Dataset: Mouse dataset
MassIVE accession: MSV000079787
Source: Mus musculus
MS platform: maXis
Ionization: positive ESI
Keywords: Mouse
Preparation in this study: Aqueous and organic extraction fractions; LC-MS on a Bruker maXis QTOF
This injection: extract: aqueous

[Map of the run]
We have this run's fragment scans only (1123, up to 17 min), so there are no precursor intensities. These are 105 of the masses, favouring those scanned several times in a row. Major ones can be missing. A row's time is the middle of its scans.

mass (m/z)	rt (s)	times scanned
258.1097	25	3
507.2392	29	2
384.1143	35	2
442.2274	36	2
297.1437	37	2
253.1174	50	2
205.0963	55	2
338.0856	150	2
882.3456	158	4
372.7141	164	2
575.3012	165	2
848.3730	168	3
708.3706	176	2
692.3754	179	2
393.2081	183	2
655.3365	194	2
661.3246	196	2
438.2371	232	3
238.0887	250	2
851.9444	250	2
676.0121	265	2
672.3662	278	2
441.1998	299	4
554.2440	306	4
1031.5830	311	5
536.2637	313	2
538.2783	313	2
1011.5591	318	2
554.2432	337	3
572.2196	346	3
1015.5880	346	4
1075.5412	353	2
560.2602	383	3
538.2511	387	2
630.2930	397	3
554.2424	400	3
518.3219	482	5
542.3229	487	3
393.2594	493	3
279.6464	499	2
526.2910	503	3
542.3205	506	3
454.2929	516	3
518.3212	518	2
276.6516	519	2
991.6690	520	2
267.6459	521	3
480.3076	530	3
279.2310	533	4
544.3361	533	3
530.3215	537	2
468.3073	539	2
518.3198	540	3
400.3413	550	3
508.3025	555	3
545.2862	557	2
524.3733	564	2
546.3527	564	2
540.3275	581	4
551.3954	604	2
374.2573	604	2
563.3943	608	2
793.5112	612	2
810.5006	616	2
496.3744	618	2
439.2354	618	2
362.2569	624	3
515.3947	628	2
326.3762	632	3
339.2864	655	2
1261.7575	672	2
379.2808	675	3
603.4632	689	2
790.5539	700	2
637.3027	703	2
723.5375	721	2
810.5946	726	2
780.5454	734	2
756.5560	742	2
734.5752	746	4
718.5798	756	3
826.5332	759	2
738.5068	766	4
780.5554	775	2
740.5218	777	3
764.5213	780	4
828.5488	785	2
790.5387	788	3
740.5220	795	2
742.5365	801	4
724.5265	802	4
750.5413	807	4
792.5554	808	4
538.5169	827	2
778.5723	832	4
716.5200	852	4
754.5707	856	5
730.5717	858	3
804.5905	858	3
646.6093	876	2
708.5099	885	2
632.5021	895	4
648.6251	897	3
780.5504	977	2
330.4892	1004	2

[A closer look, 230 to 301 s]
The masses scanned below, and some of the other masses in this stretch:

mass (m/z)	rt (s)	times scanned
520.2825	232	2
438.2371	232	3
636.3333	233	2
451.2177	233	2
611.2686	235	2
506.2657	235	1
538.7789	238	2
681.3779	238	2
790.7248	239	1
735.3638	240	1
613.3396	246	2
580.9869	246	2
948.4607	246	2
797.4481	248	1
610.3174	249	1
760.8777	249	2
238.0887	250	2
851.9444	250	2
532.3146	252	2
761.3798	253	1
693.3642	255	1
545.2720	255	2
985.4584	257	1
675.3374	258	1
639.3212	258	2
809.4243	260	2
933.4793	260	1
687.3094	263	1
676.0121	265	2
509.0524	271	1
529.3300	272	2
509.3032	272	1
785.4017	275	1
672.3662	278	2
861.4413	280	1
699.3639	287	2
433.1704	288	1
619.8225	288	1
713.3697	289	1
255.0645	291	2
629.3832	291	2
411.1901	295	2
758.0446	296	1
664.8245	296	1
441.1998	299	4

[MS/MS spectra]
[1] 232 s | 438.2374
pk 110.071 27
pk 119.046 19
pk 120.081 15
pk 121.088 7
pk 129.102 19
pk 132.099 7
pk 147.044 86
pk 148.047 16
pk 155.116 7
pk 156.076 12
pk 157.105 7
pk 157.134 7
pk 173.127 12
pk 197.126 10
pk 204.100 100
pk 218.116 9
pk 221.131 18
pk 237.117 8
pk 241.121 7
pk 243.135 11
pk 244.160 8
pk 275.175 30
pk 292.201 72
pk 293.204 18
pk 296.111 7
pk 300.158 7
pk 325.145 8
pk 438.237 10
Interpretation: [M+H]+ of C25H31N3O4; best candidate, uncertain: Dicoumaroyl Spermidine, O=C(C=Cc1ccc(O)cc1)NCCCCNCCCNC(=O)C=Cc1ccc(O)cc1.
Assigned peaks:
110.071 C5H8N3+
120.081 C8H10N+
129.102 C6H13N2O+
147.044 C9H7O2+
155.116 C8H15N2O+
156.076 C6H10N3O2+
157.134 C8H17N2O+
173.127 C8H17N2O2+
204.100 C12H14NO2+
218.116 C13H16NO2+
221.131 C17H17+
241.121 C16H17O2+
275.175 C16H23N2O2+
292.201 C16H26N3O2+
300.158 C18H22NO3+
438.237 precursor
Structure candidates for C25H31N3O4 [M+H]+, most likely first:
0.55 Dicoumaroyl Spermidine, O=C(C=Cc1ccc(O)cc1)NCCCCNCCCNC(=O)C=Cc1ccc(O)cc1
0.12 O=C1CC(c2ccc(O)cc2)NCCCN(C(=O)C=Cc2ccc(O)cc2)CCCCN1
0.33 none of these

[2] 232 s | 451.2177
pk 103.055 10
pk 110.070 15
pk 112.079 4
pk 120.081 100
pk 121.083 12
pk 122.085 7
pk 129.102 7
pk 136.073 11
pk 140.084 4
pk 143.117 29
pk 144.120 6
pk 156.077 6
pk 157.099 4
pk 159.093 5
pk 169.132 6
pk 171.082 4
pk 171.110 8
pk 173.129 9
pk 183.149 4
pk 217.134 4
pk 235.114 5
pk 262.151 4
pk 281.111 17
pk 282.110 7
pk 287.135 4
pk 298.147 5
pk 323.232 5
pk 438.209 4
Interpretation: C21H31N4O7+; most likely C21H30N4O7 as [M+H]+. No structure assigned.
Assigned peaks:
103.055 C8H7+
110.070 C5H8N3+
120.081 C8H10N+
129.102 C6H13N2O+
143.117 C7H15N2O+
156.077 C6H10N3O2+
169.132 C9H17N2O+
173.129 C8H17N2O2+
183.149 C10H19N2O+
217.134 C13H17N2O+
281.111 C13H17N2O5+
323.232 C18H31N2O3+

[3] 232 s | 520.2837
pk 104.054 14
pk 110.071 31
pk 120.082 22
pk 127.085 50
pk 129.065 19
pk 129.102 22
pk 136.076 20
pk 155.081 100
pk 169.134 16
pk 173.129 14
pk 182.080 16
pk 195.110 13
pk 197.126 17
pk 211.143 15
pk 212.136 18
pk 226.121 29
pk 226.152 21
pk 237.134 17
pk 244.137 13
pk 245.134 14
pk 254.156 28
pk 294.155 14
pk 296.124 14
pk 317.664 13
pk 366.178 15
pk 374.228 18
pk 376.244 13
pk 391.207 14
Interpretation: Mass differences fit C6H10O4 to 374.228. Fragments with one fitting formula: 169.134 C9H17N2O+, 136.076 C8H10NO+.

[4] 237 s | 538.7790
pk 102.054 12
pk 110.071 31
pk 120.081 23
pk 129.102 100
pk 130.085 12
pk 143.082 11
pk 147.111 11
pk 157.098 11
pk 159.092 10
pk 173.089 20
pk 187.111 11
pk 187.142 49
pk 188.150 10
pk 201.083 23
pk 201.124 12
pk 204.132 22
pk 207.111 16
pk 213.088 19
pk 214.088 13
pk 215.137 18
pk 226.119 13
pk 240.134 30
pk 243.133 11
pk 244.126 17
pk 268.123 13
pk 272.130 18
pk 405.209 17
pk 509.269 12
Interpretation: Fragments with one fitting formula: 120.081 C8H10N+, 102.054 C4H8NO2+.

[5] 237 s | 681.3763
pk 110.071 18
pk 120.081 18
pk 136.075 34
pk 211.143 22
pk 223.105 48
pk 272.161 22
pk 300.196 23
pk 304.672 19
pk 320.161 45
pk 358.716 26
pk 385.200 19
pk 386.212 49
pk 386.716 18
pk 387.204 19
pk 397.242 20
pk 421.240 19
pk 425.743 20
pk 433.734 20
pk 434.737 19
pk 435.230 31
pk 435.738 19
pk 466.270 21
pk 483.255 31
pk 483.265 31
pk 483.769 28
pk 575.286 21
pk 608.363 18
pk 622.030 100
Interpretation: Fragments with one fitting formula: 120.081 C8H10N+.

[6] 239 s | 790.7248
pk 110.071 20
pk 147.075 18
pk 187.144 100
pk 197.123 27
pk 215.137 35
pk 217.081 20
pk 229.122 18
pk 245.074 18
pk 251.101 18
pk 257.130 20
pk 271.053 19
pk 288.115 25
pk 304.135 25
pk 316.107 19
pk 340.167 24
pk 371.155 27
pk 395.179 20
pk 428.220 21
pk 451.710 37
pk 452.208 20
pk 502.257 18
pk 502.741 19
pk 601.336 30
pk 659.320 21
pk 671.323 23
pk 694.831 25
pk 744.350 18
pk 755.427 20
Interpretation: Fragments with one fitting formula: 147.075 C5H11N2O3+.

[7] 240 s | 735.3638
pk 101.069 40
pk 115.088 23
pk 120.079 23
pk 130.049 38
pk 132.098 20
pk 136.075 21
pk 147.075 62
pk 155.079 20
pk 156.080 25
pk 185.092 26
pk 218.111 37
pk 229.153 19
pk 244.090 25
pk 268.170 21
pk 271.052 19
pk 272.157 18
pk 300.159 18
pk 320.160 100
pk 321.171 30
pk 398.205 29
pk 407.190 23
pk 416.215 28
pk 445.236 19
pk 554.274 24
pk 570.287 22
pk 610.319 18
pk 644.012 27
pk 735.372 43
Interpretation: Fragments with one fitting formula: 156.080 C11H10N+, 147.075 C5H11N2O3+.

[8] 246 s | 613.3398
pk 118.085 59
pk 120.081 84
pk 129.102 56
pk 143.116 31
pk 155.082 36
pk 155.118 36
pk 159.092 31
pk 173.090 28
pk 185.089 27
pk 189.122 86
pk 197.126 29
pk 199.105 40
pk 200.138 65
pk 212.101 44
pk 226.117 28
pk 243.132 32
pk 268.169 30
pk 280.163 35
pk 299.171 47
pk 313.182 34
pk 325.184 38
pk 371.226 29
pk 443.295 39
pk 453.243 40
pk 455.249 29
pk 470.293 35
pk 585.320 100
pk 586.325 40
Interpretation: Fragments with one fitting formula: 155.118 C8H15N2O+, 120.081 C8H10N+, 118.085 C5H12NO2+.

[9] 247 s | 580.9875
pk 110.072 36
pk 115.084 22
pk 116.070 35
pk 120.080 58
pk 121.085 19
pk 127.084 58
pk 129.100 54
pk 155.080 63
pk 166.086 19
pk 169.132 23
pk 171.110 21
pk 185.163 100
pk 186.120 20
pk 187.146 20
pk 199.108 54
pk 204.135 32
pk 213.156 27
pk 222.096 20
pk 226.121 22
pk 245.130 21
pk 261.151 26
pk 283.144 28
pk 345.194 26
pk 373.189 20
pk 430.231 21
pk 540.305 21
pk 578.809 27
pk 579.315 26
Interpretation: Fragments with one fitting formula: 120.080 C8H10N+, 116.070 C5H10NO2+.

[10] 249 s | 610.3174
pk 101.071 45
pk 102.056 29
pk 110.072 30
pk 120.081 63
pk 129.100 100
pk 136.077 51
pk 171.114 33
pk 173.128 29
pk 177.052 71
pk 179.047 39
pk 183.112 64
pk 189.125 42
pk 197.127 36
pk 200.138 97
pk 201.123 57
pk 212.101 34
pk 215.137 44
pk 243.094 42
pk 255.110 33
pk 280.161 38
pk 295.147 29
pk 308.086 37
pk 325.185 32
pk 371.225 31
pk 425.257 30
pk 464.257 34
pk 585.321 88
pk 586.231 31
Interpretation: Mass differences fit C6H10O4 to 464.257. Fragments with one fitting formula: 120.081 C8H10N+, 101.071 C4H9N2O+.

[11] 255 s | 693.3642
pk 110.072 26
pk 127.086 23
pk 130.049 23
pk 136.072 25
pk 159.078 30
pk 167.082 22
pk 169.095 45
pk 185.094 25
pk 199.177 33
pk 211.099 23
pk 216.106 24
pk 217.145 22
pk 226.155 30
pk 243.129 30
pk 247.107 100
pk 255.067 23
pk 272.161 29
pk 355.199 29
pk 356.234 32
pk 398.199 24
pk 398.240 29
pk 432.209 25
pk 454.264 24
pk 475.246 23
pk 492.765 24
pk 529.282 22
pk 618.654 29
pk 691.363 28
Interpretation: Fragments with one fitting formula: 130.049 C5H8NO3+.

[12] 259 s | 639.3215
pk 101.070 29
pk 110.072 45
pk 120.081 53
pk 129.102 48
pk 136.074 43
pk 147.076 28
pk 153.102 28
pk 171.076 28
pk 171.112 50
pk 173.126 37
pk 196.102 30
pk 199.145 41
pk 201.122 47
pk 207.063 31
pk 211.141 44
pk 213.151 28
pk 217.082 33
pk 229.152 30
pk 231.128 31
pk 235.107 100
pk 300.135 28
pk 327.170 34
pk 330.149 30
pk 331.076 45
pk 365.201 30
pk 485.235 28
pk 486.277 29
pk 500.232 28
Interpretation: Best ion formula, uncertain: C29H47N6O8S+. This scan alone may not settle the call.
Assigned peaks:
101.070 C4H9N2O+
120.081 C8H10N+
129.102 C6H13N2O+
136.074 C8H10NO+
147.076 C5H11N2O3+
153.102 C8H13N2O+
171.076 C7H11N2O3+
171.112 C8H15N2O2+
199.145 C10H19N2O2+
201.122 C9H17N2O3+
211.141 C6H19N4O4+
235.107 C12H15N2O3+
500.232 C24H38NO8S+

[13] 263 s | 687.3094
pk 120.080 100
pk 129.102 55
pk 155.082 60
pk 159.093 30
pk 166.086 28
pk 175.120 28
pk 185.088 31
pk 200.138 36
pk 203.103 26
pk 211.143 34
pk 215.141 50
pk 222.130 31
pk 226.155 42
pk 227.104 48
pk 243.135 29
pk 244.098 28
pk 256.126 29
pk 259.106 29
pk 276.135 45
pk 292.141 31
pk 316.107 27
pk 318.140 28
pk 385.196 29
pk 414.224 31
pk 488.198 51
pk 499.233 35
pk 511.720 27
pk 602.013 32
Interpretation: Unassigned.

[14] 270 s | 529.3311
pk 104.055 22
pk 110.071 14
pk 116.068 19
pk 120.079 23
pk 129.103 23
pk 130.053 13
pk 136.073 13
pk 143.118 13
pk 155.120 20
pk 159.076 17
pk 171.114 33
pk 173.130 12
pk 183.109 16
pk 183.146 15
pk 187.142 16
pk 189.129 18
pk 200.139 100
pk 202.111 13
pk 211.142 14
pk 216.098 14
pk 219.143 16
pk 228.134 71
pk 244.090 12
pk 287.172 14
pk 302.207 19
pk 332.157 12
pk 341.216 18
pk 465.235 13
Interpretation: Fragments with one fitting formula: 143.118 C7H15N2O+, 129.103 C6H13N2O+.

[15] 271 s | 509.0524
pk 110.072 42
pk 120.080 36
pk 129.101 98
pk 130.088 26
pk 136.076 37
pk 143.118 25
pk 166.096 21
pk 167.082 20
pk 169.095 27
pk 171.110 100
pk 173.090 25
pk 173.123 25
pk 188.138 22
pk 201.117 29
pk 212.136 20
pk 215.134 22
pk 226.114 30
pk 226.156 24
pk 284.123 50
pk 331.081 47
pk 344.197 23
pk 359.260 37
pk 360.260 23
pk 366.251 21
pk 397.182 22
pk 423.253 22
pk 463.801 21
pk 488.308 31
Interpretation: Fragments with one fitting formula: 136.076 C8H10NO+, 120.080 C8H10N+.

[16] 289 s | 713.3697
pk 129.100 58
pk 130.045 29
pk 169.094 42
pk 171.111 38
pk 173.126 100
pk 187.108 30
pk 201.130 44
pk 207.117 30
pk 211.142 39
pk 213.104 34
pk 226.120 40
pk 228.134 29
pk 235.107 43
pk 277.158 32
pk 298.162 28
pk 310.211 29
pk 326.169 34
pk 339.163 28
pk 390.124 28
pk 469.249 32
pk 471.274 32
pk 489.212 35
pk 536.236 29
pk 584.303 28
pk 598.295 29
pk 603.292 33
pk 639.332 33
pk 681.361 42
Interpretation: Best formula C39H46F2N8O3 as [M+H]+; not identified further.
Assigned peaks:
130.045 C6H6F2N+
310.211 C16H28N3O3+
681.361 C38H46FN8O3+ loss of CHF

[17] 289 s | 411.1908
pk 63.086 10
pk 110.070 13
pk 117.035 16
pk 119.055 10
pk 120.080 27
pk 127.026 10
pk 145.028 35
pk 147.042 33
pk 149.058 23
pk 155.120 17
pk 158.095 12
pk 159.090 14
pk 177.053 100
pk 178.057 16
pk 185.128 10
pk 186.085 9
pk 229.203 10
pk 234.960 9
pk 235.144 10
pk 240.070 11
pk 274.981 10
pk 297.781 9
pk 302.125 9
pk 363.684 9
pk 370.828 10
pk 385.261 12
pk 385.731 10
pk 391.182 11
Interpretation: C23H27N2O5+; most likely C23H26N2O5 as [M+H]+. No structure assigned.
Assigned peaks:
120.080 C8H10N+
145.028 C9H5O2+
147.042 C9H7O2+
149.058 C9H9O2+
158.095 C11H12N+
177.053 C10H9O3+
185.128 C9H17N2O2+
235.144 C13H19N2O2+
Structure candidates for C23H26N2O5 [M+H]+, most likely first:
0.39 COc1cc(C=CC(=O)NCCCCNC(=O)C=Cc2ccc(O)cc2)ccc1O
0.61 none of these

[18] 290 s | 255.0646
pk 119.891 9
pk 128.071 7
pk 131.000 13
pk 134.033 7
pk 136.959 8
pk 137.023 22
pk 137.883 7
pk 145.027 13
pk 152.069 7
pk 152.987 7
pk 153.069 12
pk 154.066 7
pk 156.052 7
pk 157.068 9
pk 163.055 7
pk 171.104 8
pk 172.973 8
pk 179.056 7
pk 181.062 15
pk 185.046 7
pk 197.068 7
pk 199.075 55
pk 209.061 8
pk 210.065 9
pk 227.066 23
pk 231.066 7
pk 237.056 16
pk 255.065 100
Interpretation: The ion is C15H11O4+.

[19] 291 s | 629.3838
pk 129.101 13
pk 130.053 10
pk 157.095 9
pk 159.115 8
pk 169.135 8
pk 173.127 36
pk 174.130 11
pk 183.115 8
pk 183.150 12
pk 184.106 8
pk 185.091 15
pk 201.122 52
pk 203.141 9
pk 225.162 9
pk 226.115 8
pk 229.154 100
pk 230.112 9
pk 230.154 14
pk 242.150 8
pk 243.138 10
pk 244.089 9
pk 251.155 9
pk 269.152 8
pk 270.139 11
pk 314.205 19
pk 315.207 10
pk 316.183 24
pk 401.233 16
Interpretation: Best ion formula, uncertain: C29H53N6O9+.
Assigned peaks:
129.101 C6H13N2O+
173.127 C8H17N2O2+
183.115 C14H15+
185.091 C8H13N2O3+
201.122 C9H17N2O3+
203.141 C14H19O+
225.162 C17H21+
229.154 C11H21N2O3+
230.112 C9H16N3O4+
242.150 C11H20N3O3+
243.138 C16H19O2+
251.155 C17H19N2+
270.139 C7H20N5O6+
314.205 C15H28N3O4+
401.233 C13H33N6O8+

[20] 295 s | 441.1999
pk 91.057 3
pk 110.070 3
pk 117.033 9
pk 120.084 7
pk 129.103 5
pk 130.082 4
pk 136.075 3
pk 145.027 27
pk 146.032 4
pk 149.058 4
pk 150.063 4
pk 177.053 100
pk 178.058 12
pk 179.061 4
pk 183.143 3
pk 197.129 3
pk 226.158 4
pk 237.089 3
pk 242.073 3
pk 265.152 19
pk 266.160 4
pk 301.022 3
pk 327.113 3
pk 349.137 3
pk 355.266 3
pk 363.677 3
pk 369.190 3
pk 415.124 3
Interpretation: Likely Diferuloyl putrescine, COc1cc(C=CC(=O)NCCCCNC(=O)C=Cc2ccc(O)c(OC)c2)ccc1O (C24H28N2O6, [M+H]+). Likely class: Cinnamic acids and derivatives.
Assigned peaks:
117.033 C8H5O+
129.103 C6H13N2O+
145.027 C9H5O2+
149.058 C9H9O2+
177.053 C10H9O3+ feruloyl acylium
226.158 C16H20N+
265.152 C14H21N2O3+
Structure candidates for C24H28N2O6 [M+H]+, most likely first:
0.79 Diferuloyl putrescine, COc1cc(C=CC(=O)NCCCCNC(=O)C=Cc2ccc(O)c(OC)c2)ccc1O
0.21 none of these

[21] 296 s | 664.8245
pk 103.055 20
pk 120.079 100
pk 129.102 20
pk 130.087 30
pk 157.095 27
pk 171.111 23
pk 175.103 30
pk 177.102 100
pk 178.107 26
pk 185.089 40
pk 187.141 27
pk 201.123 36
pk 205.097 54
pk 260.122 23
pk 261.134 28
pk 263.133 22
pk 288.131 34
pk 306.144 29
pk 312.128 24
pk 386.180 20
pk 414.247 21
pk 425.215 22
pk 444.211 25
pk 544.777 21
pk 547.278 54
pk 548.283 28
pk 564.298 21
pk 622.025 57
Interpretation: Fragments with one fitting formula: 130.087 C6H12NO2+, 103.055 C8H7+.

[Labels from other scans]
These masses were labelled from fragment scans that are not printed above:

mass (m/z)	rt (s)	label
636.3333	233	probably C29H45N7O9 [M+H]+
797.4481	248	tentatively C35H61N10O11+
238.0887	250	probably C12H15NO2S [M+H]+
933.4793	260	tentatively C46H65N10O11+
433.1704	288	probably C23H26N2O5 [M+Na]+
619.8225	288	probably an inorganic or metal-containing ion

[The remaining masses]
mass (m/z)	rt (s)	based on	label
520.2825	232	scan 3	no label
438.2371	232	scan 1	tentatively Dicoumaroyl Spermidine, C25H31N3O4 [M+H]+
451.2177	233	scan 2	probably C21H30N4O7 [M+H]+
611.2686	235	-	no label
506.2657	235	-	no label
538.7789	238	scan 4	no label
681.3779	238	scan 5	no label
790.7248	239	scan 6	no label
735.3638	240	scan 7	no label
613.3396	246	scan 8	no label
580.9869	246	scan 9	no label
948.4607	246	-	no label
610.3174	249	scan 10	no label
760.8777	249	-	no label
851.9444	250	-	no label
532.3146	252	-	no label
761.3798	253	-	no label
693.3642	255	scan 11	no label
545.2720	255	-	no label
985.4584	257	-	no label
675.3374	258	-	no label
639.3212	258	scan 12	tentatively C29H47N6O8S+
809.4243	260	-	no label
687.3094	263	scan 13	no label
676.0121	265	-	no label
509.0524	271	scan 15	no label
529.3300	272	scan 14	no label
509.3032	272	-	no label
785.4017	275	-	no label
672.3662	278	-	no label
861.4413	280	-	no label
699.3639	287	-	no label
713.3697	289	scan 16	probably C39H46F2N8O3 [M+H]+
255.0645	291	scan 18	probably C15H11O4+
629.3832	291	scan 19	tentatively C29H53N6O9+
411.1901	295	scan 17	probably C23H26N2O5 [M+H]+
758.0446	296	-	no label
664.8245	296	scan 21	no label
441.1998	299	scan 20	likely Diferuloyl putrescine, C24H28N2O6 [M+H]+